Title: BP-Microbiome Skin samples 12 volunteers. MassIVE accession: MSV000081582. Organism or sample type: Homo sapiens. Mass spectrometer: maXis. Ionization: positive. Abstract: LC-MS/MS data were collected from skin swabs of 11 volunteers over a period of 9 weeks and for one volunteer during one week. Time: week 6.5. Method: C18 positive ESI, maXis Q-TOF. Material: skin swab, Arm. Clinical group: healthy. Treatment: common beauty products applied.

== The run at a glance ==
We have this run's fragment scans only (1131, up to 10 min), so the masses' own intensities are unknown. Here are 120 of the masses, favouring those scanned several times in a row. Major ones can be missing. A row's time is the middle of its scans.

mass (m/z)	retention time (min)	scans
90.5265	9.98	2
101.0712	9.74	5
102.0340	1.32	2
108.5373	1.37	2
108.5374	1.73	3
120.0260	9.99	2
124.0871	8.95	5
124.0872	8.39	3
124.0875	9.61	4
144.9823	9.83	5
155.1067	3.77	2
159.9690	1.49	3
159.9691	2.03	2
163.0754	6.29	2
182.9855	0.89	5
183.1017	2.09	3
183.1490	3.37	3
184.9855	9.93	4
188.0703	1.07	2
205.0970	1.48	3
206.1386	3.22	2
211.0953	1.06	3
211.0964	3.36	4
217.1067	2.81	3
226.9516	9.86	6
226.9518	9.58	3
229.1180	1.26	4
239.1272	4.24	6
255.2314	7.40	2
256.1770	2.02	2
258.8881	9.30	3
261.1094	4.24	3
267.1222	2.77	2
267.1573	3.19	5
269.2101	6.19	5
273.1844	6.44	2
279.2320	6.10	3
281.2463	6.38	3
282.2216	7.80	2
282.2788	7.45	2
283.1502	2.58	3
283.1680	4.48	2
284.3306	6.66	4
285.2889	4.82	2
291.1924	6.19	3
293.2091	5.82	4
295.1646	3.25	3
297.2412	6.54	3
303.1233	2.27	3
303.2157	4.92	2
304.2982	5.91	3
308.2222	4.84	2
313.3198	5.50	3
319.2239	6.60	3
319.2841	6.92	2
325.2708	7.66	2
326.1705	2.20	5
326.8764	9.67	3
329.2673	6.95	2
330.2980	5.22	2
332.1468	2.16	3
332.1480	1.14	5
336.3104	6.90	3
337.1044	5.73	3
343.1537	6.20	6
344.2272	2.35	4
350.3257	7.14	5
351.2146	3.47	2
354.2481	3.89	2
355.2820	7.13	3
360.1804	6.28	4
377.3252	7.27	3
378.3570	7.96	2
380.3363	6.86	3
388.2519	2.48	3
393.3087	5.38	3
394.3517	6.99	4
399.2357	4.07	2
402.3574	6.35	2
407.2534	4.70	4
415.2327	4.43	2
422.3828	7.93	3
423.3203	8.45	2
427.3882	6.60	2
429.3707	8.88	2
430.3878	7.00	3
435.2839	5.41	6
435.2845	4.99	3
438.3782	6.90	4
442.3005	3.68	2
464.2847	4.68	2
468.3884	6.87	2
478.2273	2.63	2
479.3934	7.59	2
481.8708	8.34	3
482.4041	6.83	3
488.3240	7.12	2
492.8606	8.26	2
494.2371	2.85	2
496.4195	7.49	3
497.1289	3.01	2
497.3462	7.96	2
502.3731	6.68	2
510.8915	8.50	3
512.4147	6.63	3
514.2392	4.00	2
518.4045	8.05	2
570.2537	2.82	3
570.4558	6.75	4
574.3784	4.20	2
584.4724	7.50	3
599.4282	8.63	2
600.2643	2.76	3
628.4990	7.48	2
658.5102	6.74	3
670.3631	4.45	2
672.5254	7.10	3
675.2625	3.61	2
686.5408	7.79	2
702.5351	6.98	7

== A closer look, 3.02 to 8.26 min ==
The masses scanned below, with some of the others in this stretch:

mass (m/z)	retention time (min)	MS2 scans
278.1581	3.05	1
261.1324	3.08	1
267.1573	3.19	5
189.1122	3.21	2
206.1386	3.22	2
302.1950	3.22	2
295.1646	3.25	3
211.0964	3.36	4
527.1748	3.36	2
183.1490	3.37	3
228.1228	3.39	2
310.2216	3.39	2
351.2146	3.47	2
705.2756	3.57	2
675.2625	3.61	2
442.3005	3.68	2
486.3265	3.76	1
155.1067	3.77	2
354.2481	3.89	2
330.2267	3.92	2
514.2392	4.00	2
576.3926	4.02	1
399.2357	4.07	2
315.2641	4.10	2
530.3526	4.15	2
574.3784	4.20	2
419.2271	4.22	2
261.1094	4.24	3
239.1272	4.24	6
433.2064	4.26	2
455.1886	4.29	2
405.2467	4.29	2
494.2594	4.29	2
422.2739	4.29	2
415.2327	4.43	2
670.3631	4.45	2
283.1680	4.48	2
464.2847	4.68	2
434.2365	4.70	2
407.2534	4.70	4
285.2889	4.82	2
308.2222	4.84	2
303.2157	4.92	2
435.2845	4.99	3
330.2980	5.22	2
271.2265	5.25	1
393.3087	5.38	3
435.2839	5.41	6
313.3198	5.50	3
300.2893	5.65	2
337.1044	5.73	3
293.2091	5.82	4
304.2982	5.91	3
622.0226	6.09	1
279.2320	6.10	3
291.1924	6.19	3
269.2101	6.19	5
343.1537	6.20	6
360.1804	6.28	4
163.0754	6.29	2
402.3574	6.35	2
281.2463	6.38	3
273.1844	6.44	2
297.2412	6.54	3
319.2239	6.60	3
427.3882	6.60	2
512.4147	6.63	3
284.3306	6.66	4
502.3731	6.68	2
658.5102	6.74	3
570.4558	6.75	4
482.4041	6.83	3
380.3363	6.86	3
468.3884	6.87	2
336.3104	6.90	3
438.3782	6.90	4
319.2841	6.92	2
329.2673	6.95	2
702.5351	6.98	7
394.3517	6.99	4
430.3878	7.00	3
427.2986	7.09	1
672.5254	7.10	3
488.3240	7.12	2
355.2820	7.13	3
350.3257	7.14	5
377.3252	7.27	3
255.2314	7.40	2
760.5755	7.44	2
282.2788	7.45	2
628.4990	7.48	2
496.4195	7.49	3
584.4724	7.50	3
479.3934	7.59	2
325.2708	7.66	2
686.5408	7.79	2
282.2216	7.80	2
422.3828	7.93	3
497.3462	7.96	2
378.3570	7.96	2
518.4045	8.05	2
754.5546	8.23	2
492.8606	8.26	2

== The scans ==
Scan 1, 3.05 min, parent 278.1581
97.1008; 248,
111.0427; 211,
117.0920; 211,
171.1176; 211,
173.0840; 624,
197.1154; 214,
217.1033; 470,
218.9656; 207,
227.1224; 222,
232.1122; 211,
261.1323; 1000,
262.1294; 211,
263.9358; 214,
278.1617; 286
Mass differences fit NH3 to 261.1323. By mass alone: 97.1008 C7H13+. Formula candidates: C16H24NOS+ 0.17. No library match.

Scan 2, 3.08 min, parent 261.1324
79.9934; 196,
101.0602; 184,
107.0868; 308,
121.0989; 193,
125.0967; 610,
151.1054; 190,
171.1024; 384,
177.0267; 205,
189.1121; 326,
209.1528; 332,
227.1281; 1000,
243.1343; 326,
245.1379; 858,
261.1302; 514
By mass alone: 107.0868 C8H11+. Formula candidates: C12H21O6+ 0.43. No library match.

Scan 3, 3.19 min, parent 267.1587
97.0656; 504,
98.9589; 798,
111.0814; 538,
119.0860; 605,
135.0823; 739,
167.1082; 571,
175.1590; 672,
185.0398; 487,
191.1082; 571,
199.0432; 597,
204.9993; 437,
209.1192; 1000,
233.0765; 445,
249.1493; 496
Mass differences fit H2O to 249.1493. By mass alone: 119.0860 C9H11+, 111.0814 C7H11O+, 97.0656 C6H9O+. No confident formula. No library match.

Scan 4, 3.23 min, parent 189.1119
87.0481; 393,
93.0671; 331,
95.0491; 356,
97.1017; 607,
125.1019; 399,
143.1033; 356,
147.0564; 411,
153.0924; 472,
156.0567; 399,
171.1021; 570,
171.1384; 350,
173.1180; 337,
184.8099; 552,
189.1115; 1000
Likely formula C9H16O4 ([M+H]+, ion C9H17O4+). Some main peaks are unassigned, so the spectrum may be mixed.

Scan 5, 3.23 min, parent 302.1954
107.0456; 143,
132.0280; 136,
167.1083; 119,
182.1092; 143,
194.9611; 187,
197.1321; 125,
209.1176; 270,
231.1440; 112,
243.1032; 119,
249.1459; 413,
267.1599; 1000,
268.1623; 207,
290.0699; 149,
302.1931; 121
Tentative composition C15H28NO5+. A better scan would help confirm this.

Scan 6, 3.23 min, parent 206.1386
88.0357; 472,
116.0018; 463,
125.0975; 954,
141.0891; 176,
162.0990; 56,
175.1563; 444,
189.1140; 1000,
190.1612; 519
Appears at about the same time as scan 4, and together they fit one molecule, C9H16O4, as [M+H]+ there and [M+NH4]+ here. That would make the ion C9H20NO4+.

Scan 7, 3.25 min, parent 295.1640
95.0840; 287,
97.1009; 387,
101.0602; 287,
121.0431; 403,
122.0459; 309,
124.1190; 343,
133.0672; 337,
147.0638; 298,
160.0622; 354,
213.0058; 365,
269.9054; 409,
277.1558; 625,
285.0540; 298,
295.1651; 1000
By mass alone: 97.1009 C7H13+. No confident formula. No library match.

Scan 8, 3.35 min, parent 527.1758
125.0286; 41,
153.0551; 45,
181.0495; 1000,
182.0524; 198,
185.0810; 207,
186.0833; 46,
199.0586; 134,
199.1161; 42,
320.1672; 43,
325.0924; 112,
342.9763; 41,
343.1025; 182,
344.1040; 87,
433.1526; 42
[M+H]+ of C24H30O13; a weak lead is COc1cc(C(=O)OCC2OC(Oc3cc(OC)c(OC)c(OC)c3)C(O)C(O)C2O)cc(OC)c1O or something close to it.
Structure candidates for C24H30O13 [M+H]+, most likely first:
- COc1cc(C(=O)OCC2OC(Oc3cc(OC)c(OC)c(OC)c3)C(O)C(O)C2O)cc(OC)c1O (0.12)
- COc1cc(OC)c(OC2OC(COC(=O)c3cc(OC)c(O)c(OC)c3)C(O)C(O)C2O)c(OC)c1 (in silico) (0.04)
- other (0.84)
Assigned peaks:
- 153.0551 = C8H9O3+
- 181.0495 = C9H9O4+
- 185.0810 = C9H13O4+
- 199.0586 = C9H11O5+
- 325.0924 = C15H17O8+
- 343.1025 = C15H19O9+
- 433.1526 = C22H25O9+ (C2H6O4 lost)

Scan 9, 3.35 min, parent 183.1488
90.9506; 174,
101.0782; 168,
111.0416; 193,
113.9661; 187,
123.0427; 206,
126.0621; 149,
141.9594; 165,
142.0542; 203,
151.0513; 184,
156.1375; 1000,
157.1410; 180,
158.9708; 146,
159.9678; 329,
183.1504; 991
Ion formula C10H19N2O+; adduct and structure open. A better scan would help confirm this. Some main peaks are unassigned, so the spectrum may be mixed.

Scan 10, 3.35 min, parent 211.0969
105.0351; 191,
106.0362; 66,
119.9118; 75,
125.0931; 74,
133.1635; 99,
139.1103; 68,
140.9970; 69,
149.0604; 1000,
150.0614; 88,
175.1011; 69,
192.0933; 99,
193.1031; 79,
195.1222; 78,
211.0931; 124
Tentative composition C11H15O4+.
Structure candidates for C11H14O4 [M+H]+, most likely first:
- 2-(2-Hydroxyethoxy)ethyl benzoate, O=C(OCCOCCO)c1ccccc1 (0.38)
- other (0.62)
Assigned peaks:
- 139.1103 = C9H15O+ (C2O3 lost)
- 149.0604 = C9H9O2+ (C2H6O2 lost)

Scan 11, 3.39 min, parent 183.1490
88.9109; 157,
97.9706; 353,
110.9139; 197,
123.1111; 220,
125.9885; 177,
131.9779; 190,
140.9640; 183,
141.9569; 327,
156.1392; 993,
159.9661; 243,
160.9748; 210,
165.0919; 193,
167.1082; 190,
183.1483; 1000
Ion formula C10H19N2O+; adduct and structure open. A better scan would help confirm this. Some main peaks are unassigned, so the spectrum may be mixed.

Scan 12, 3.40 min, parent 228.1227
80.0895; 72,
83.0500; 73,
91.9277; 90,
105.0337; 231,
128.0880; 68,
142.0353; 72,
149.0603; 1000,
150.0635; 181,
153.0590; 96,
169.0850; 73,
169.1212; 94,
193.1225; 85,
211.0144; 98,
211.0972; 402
Likely 2-(2-Hydroxyethoxy)ethyl benzoate, O=C(OCCOCCO)c1ccccc1 (C11H14O4, [M+NH4]+).
Structure candidates for C11H14O4 [M+NH4]+, most likely first:
- 2-(2-Hydroxyethoxy)ethyl benzoate, O=C(OCCOCCO)c1ccccc1 (0.70)
- other (0.30)
Assigned peaks:
- 83.0500 = C5H7O+
- 105.0337 = C7H5O+ benzoyl
- 149.0603 = C9H9O2+
- 169.0850 = C9H13O3+ (C2H5NO lost)
- 169.1212 = C10H17O2+ (CHNO2 lost)
- 211.0972 = C11H15O4+ (NH3 lost)

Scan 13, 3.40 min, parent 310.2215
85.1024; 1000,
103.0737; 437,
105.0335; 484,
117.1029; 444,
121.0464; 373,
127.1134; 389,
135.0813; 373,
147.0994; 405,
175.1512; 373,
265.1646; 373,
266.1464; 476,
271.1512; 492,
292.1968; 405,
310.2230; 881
Mass differences fit C2H7N to 265.1646. By mass alone: 135.0813 C9H11O+, 117.1029 C5H13N2O+, 85.1024 C6H13+. No confident formula. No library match.

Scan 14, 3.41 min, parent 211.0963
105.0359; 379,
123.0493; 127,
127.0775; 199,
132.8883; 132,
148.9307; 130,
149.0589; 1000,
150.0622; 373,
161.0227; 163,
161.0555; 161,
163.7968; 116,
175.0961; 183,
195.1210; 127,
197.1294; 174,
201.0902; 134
Appears at about the same time as scan 12, and the two masses fit one molecule, C11H14O4, as [M+NH4]+ there and [M+H]+ here. That would make the ion C11H15O4+.

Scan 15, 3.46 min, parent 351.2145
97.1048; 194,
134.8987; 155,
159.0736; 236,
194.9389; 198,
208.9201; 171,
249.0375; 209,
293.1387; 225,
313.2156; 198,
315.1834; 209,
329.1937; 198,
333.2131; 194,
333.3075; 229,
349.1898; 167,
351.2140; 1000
Tentative composition C20H31O5+. A better scan would help confirm this. Some main peaks are unassigned, so the spectrum may be mixed.

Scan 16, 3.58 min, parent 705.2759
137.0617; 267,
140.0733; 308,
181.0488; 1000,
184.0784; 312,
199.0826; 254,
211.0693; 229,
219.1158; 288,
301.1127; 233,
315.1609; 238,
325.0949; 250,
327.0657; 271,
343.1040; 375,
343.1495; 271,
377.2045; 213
Likely formula C35H44O15 ([M+H]+, ion C35H45O15+). Class: Lignan glycosides. A better scan would help confirm this.
Structure candidates for C35H44O15 [M+H]+, most likely first:
- COc1cc(CC(CO)C(CO)Cc2ccc(OC3OC(COC(=O)c4cc(OC)c(O)c(OC)c4)C(O)C(O)C3O)c(OC)c2)ccc1O (in silico) (0.13)
- other (0.87)
Assigned peaks:
- 181.0488 = C9H9O4+
- 199.0826 = C6H15O7+
- 219.1158 = C17H15+
- 301.1127 = C10H21O10+
- 315.1609 = C19H23O4+
- 327.0657 = C21H11O4+
- 343.1040 = C15H19O9+
- 343.1495 = C27H19+

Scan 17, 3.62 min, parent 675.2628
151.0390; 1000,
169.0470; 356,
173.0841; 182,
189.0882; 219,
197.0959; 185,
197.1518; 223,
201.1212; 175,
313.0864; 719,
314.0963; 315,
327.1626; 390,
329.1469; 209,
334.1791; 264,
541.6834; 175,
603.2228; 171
Tentative composition C34H43O14+.
Structure candidates for C34H42O14 [M+H]+, most likely first:
- COc1cc(CC(CO)C(CO)Cc2ccc(OC3OC(COC(=O)c4ccc(O)c(OC)c4)C(O)C(O)C3O)c(OC)c2)ccc1O (0.15)
- other (0.85)
Assigned peaks:
- 151.0390 = C8H7O3+
- 197.0959 = C14H13O+
- 197.1518 = C12H21O2+
- 313.0864 = C21H13O3+
- 327.1626 = C13H27O9+
- 329.1469 = C12H25O10+
- 603.2228 = C34H35O10+

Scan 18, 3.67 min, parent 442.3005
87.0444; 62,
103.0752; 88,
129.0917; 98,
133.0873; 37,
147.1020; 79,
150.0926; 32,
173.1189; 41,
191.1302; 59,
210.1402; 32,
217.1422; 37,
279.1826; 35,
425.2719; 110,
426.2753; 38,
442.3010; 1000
Mass differences fit NH3 to 425.2719. By mass alone: 87.0444 C4H7O2+. Formula candidates: C20H44NO9+ 0.46. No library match.

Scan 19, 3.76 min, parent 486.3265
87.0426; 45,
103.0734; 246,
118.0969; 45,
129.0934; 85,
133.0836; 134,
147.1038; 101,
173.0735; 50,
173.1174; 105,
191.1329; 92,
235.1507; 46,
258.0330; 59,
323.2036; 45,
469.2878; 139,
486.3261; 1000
By mass alone: 118.0969 C4H12N3O+, 87.0426 C4H7O2+. No confident formula. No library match.

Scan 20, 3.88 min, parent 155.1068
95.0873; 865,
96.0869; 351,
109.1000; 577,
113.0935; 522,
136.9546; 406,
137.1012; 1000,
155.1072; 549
Tentative composition C9H15O2+. Some main peaks are unassigned, so the spectrum may be mixed.

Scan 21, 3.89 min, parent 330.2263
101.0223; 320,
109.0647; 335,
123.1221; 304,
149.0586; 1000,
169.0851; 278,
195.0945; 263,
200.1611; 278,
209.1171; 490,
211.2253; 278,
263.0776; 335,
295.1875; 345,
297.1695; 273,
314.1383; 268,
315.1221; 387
Tentative composition C17H32NO5+. A better scan would help confirm this. Some main peaks are unassigned, so the spectrum may be mixed.

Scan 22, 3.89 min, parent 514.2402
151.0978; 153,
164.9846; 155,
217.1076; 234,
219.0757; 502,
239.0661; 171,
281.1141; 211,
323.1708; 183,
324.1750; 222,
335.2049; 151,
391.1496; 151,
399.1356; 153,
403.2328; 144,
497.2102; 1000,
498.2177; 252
Mass differences fit NH3 to 497.2102. Formula candidates: C23H36N3O10+ 0.46. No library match.

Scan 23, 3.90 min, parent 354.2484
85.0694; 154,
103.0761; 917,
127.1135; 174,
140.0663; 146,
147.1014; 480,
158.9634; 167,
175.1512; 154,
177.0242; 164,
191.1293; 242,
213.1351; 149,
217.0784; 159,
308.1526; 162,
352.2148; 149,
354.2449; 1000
Formula candidates: C16H36NO7+ 0.39. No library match.

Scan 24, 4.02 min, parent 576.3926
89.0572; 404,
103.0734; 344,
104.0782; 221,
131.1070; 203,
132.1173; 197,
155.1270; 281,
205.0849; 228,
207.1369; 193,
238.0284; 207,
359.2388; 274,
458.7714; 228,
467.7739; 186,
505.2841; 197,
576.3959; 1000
Tentative composition C26H58NO12+. This spectrum alone may not be enough to confirm it. Some main peaks are unassigned, so the spectrum may be mixed.

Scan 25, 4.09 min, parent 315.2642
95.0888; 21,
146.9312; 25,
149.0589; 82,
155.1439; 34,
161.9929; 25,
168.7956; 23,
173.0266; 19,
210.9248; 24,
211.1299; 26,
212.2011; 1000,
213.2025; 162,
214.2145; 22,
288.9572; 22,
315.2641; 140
Ion formula C17H35N2O3+; adduct and structure open. A better scan would help confirm this.
Structure candidates for C17H34N2O3 [M+H]+, most likely first:
- 2-[3-(decanoylamino)propyl-dimethylazaniumyl]acetate, CCCCCCCCCC(=O)NCCC[N+](C)(C)CC(=O)[O-] (0.47)
- other (0.53)
Assigned peaks:
- 149.0589 = C9H9O2+
- 212.2011 = C13H26NO+
- 315.2641 = precursor

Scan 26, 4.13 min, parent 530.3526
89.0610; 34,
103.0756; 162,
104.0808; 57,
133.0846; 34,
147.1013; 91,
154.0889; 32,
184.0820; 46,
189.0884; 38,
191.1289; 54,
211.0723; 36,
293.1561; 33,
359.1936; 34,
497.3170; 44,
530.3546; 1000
By mass alone: 89.0610 C4H9O2+. No confident formula. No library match.

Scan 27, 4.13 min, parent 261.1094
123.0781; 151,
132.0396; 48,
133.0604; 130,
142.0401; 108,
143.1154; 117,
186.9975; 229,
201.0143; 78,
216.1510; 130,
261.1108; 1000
Tentative composition C13H18NaO4+. A better scan would help confirm this.

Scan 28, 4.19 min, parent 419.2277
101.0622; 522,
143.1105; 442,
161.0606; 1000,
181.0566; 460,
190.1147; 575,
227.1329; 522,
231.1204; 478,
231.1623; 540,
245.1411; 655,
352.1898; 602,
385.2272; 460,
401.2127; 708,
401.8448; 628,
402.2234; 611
Tentative composition C20H35O9+. A better scan would help confirm this. Some main peaks are unassigned, so the spectrum may be mixed.

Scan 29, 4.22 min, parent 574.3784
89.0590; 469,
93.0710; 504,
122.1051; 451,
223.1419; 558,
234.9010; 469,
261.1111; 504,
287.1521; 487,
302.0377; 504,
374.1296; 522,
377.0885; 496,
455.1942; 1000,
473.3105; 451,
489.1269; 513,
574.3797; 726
By mass alone: 93.0710 C7H9+, 89.0590 C4H9O2+. No confident formula. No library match.

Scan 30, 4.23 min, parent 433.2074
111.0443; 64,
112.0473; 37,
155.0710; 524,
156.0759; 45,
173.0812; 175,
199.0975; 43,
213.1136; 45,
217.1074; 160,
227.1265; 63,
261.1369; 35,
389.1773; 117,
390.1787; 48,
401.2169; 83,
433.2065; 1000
Tentatively 1,4,7,14,17,20-hexaoxacyclohexacosane-8,13,21,26-tetrone, O=C1CCCCC(=O)OCCOCCOC(=O)CCCCC(=O)OCCOCCO1 (C20H32O10, [M+H]+). Class: Carboxylic acids and derivatives.
Structure candidates for C20H32O10 [M+H]+, most likely first:
- 1,4,7,14,17,20-hexaoxacyclohexacosane-8,13,21,26-tetrone, O=C1CCCCC(=O)OCCOCCOC(=O)CCCCC(=O)OCCOCCO1 (0.62)
- other (0.38)
Assigned peaks:
- 111.0443 = C6H7O2+
- 155.0710 = C8H11O3+
- 173.0812 = C8H13O4+
- 199.0975 = C10H15O4+
- 213.1136 = C11H17O4+
- 217.1074 = C10H17O5+
- 227.1265 = C12H19O4+
- 389.1773 = C18H29O9+ (C2H4O lost)
- 433.2065 = precursor

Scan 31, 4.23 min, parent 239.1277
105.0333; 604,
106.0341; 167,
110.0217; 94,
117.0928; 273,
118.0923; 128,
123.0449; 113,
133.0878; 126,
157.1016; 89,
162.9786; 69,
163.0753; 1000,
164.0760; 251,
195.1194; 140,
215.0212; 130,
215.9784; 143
Likely formula C13H18O4 ([M+H]+, ion C13H19O4+). A better scan would help confirm this.
Structure candidates for C13H18O4 [M+H]+, most likely first:
- 1-(2-hydroxypropoxy)propan-2-yl benzoate, CC(O)COCC(C)OC(=O)c1ccccc1 (0.37)
- 1-(1-hydroxypropan-2-yloxy)propan-2-yl benzoate, CC(CO)OCC(C)OC(=O)c1ccccc1 (0.08)
- other (0.55)
Assigned peaks:
- 105.0333 = C7H5O+
- 123.0449 = C7H7O2+
- 157.1016 = C12H13+
- 163.0753 = C10H11O2+ (C3H8O2 lost)

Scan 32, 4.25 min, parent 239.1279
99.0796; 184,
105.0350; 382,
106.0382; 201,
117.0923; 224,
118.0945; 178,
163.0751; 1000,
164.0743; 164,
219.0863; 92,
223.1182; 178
Likely formula C13H18O4 ([M+H]+, ion C13H19O4+). A better scan would help confirm this.
Structure candidates for C13H18O4 [M+H]+, most likely first:
- 1-(2-hydroxypropoxy)propan-2-yl benzoate, CC(O)COCC(C)OC(=O)c1ccccc1 (0.37)
- 1-(1-hydroxypropan-2-yloxy)propan-2-yl benzoate, CC(CO)OCC(C)OC(=O)c1ccccc1 (0.08)
- other (0.55)
Assigned peaks:
- 99.0796 = C6H11O+
- 117.0923 = C6H13O2+
- 163.0751 = C10H11O2+ (C3H8O2 lost)

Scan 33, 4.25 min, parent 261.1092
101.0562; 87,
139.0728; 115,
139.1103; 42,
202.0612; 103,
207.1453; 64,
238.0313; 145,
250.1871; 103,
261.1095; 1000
Appears at about the same time as scan 31, and together they fit one molecule, C13H18O4, as [M+H]+ there and [M+Na]+ here. That would make the ion C13H18NaO4+.

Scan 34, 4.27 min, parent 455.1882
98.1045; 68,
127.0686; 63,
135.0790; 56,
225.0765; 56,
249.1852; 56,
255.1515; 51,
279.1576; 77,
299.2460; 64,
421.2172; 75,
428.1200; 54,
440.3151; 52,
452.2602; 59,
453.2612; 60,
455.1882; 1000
Appears at about the same time as scan 30, and together they fit one molecule, C20H32O10, as [M+H]+ there and [M+Na]+ here. That would make the ion C20H32NaO10+.

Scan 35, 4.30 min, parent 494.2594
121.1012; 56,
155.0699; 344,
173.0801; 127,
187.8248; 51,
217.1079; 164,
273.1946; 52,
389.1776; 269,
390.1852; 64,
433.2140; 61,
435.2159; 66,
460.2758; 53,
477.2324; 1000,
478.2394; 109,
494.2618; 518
Mass differences fit NH3 to 477.2324. By mass alone: 121.1012 C9H13+. Formula candidates: C26H40NO6S+ 0.11. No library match.

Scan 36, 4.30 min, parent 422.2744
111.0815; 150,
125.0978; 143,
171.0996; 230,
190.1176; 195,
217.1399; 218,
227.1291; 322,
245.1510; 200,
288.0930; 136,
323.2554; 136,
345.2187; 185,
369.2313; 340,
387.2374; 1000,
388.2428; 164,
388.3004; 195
Ion formula C20H40NO8+; adduct and structure open. A better scan would help confirm this. Some main peaks are unassigned, so the spectrum may be mixed.

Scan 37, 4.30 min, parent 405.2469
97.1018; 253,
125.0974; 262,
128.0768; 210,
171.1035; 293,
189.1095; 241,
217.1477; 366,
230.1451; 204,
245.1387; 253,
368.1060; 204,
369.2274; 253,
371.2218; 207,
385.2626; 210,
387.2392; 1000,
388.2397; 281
Tentative composition C21H35F2O5+. A better scan would help confirm this. Some main peaks are unassigned, so the spectrum may be mixed.

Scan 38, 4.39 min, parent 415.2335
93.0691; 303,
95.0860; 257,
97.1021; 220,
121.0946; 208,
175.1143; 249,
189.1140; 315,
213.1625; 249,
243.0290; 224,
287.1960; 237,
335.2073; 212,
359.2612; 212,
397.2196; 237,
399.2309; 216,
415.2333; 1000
Tentative composition C21H35O8+. Another ion of the same compound would help confirm this. Some main peaks are unassigned, so the spectrum may be mixed.

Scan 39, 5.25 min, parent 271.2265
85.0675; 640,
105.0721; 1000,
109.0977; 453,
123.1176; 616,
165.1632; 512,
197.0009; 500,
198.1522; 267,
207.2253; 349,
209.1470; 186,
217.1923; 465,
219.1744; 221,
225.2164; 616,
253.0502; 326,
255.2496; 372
Tentative composition C16H31O3+. This spectrum alone may not be enough to confirm it. Some main peaks are unassigned, so the spectrum may be mixed.

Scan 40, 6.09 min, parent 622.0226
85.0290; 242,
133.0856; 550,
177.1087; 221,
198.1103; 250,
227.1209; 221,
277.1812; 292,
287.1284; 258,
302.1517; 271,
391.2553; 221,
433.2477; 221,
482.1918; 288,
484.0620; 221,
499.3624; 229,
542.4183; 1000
By mass alone: 85.0290 C4H5O2+. No confident formula. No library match.

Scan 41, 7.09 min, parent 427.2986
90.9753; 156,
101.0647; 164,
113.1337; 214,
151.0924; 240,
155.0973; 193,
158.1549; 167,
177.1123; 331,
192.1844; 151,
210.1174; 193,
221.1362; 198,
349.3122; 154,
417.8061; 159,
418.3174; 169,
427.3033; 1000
By mass alone: 158.1549 C9H20NO+, 113.1337 C8H17+. No confident formula. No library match.

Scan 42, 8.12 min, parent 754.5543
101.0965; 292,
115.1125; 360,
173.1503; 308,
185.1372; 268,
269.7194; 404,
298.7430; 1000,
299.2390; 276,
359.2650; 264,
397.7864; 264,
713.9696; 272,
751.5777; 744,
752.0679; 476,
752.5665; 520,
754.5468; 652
No confident formula. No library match.

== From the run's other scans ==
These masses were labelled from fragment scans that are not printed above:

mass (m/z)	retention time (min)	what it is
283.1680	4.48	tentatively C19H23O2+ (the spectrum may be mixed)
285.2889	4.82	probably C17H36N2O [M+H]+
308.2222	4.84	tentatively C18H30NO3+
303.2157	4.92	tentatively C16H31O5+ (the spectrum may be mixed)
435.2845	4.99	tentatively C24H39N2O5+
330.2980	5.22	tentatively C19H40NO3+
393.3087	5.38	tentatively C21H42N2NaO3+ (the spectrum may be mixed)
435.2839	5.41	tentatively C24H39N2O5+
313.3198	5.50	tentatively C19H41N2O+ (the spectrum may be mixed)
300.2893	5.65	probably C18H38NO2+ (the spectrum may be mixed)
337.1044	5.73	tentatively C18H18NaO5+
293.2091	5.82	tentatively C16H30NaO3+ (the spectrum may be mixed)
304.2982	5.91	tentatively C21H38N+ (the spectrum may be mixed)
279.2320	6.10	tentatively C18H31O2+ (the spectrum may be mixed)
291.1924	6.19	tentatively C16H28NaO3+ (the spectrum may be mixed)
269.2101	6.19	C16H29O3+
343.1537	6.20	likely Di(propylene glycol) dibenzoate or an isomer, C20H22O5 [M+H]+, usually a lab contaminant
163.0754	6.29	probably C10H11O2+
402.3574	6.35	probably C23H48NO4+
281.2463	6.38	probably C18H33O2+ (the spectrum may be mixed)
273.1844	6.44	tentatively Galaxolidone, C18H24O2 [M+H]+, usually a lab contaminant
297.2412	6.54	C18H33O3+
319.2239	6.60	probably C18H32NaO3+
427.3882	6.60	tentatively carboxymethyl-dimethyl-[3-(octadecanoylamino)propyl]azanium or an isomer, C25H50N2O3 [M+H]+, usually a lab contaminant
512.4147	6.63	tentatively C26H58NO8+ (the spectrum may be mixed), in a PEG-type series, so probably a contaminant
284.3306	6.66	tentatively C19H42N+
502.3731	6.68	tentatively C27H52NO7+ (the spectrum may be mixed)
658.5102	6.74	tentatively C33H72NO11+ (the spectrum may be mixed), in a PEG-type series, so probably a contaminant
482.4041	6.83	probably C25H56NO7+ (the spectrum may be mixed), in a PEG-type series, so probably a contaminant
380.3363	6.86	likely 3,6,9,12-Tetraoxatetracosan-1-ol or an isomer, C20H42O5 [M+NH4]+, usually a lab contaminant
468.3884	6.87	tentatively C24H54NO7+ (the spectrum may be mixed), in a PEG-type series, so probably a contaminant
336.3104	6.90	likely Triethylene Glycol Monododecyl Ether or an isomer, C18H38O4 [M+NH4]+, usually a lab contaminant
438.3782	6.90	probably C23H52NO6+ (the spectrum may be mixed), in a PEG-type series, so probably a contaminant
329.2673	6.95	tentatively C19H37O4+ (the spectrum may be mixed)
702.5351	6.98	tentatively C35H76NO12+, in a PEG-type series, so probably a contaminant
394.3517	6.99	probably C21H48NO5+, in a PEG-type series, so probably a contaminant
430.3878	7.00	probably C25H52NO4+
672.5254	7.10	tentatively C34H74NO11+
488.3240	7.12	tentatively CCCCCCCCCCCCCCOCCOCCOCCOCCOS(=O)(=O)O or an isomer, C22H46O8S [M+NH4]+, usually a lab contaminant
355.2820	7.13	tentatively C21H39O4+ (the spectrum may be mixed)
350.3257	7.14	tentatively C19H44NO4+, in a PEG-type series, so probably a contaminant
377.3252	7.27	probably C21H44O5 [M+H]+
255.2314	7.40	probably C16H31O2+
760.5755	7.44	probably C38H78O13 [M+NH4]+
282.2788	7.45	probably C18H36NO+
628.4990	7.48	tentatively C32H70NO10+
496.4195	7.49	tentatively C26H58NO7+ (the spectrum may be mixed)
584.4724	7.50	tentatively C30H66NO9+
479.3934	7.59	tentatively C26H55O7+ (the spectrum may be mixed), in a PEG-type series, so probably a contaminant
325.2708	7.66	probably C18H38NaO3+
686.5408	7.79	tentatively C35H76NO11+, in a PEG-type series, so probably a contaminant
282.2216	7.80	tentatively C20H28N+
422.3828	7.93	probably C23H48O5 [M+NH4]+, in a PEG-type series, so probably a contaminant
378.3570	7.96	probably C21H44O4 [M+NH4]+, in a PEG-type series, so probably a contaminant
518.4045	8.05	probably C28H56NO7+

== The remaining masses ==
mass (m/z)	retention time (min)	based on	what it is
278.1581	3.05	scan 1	not assigned
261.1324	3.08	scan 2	not assigned
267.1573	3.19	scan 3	not assigned
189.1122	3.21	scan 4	probably C9H16O4 [M+H]+ (the spectrum may be mixed)
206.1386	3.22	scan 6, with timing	probably [M+NH4]+ of the molecule that gives 189.1122 (C9H16O4)
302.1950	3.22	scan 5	tentatively C15H28NO5+
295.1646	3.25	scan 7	not assigned
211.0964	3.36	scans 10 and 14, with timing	probably [M+H]+ of the molecule that gives 228.1228 (likely 2-(2-Hydroxyethoxy)ethyl benzoate), usually a lab contaminant
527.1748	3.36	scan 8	tentatively COc1cc(C(=O)OCC2OC(Oc3cc(OC)c(OC)c(OC)c3)C(O)C(O)C2O)cc(OC)c1O or an isomer, C24H30O13 [M+H]+
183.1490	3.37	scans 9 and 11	probably C10H19N2O+ (the spectrum may be mixed)
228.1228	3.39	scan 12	likely 2-(2-Hydroxyethoxy)ethyl benzoate, C11H14O4 [M+NH4]+, usually a lab contaminant
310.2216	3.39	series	probably an ethoxylated polymer, in a series 44.026 Da apart in neutral mass
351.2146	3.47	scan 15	tentatively C20H31O5+ (the spectrum may be mixed)
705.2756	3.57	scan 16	probably C35H44O15 [M+H]+
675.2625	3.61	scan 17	tentatively C34H43O14+
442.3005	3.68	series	probably an ethoxylated polymer, in a series 44.026 Da apart in neutral mass
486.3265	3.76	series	probably an ethoxylated polymer, in a series 44.026 Da apart in neutral mass
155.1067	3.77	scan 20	tentatively C9H15O2+ (the spectrum may be mixed)
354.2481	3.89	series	probably an ethoxylated polymer, in a series 44.026 Da apart in neutral mass
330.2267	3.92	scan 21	tentatively C17H32NO5+ (the spectrum may be mixed)
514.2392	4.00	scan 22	not assigned
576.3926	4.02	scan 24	tentatively C26H58NO12+ (the spectrum may be mixed)
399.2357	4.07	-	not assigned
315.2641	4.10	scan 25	probably C17H35N2O3+
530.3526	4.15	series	probably an ethoxylated polymer, in a series 44.026 Da apart in neutral mass
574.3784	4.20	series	probably an ethoxylated polymer, in a series 44.026 Da apart in neutral mass
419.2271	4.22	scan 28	tentatively C20H35O9+ (the spectrum may be mixed)
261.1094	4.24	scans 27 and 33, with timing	probably [M+Na]+ of the molecule that gives 239.1272 (C13H18O4)
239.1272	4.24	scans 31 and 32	probably C13H18O4 [M+H]+
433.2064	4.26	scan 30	tentatively 1,4,7,14,17,20-hexaoxacyclohexacosane-8,13,21,26-tetrone, C20H32O10 [M+H]+, usually a lab contaminant
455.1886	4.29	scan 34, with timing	probably [M+Na]+ of the molecule that gives 433.2064 (C20H32O10), usually a lab contaminant
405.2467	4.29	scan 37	tentatively C21H35F2O5+ (the spectrum may be mixed)
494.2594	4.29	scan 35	not assigned
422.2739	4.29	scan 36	probably C20H40NO8+ (the spectrum may be mixed)
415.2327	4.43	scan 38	tentatively C21H35O8+ (the spectrum may be mixed)
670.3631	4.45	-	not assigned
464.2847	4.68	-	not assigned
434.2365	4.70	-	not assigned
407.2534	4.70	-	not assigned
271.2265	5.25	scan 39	tentatively C16H31O3+ (the spectrum may be mixed)
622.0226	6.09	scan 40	not assigned
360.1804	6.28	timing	probably [M+NH4]+ of the molecule that gives 343.1537 (likely Di(propylene glycol) dibenzoate or an isomer), usually a lab contaminant
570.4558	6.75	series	probably an ethoxylated polymer, in a series 44.026 Da apart in neutral mass
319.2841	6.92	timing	probably [M+H]+ of the molecule that gives 336.3104 (likely Triethylene Glycol Monododecyl Ether or an isomer), usually a lab contaminant
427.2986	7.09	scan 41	not assigned
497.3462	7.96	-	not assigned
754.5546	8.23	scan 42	not assigned
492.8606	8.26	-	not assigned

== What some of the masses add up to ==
- At 3.21 min, 2 masses probably come from one molecule, C9H16O4: 189.1122 [M+H]+ and 206.1386 [M+NH4]+.
- At 3.39 min, 2 masses probably come from one molecule, likely 2-(2-Hydroxyethoxy)ethyl benzoate (C11H14O4), usually a lab contaminant: 228.1228 [M+NH4]+ and 211.0964 [M+H]+.
- At 4.24 min, 2 masses probably come from one molecule, C13H18O4: 239.1272 [M+H]+ and 261.1094 [M+Na]+.
- At 4.26 min, 2 masses probably come from one molecule, tentatively 1,4,7,14,17,20-hexaoxacyclohexacosane-8,13,21,26-tetrone (C20H32O10), usually a lab contaminant: 433.2064 [M+H]+ and 455.1886 [M+Na]+.
- At 6.20 min, 2 masses probably come from one molecule, likely Di(propylene glycol) dibenzoate or an isomer (C20H22O5), usually a lab contaminant: 343.1537 [M+H]+ and 360.1804 [M+NH4]+.
- At 6.90 min, 2 masses probably come from one molecule, likely Triethylene Glycol Monododecyl Ether or an isomer (C18H38O4), usually a lab contaminant: 336.3104 [M+NH4]+ and 319.2841 [M+H]+.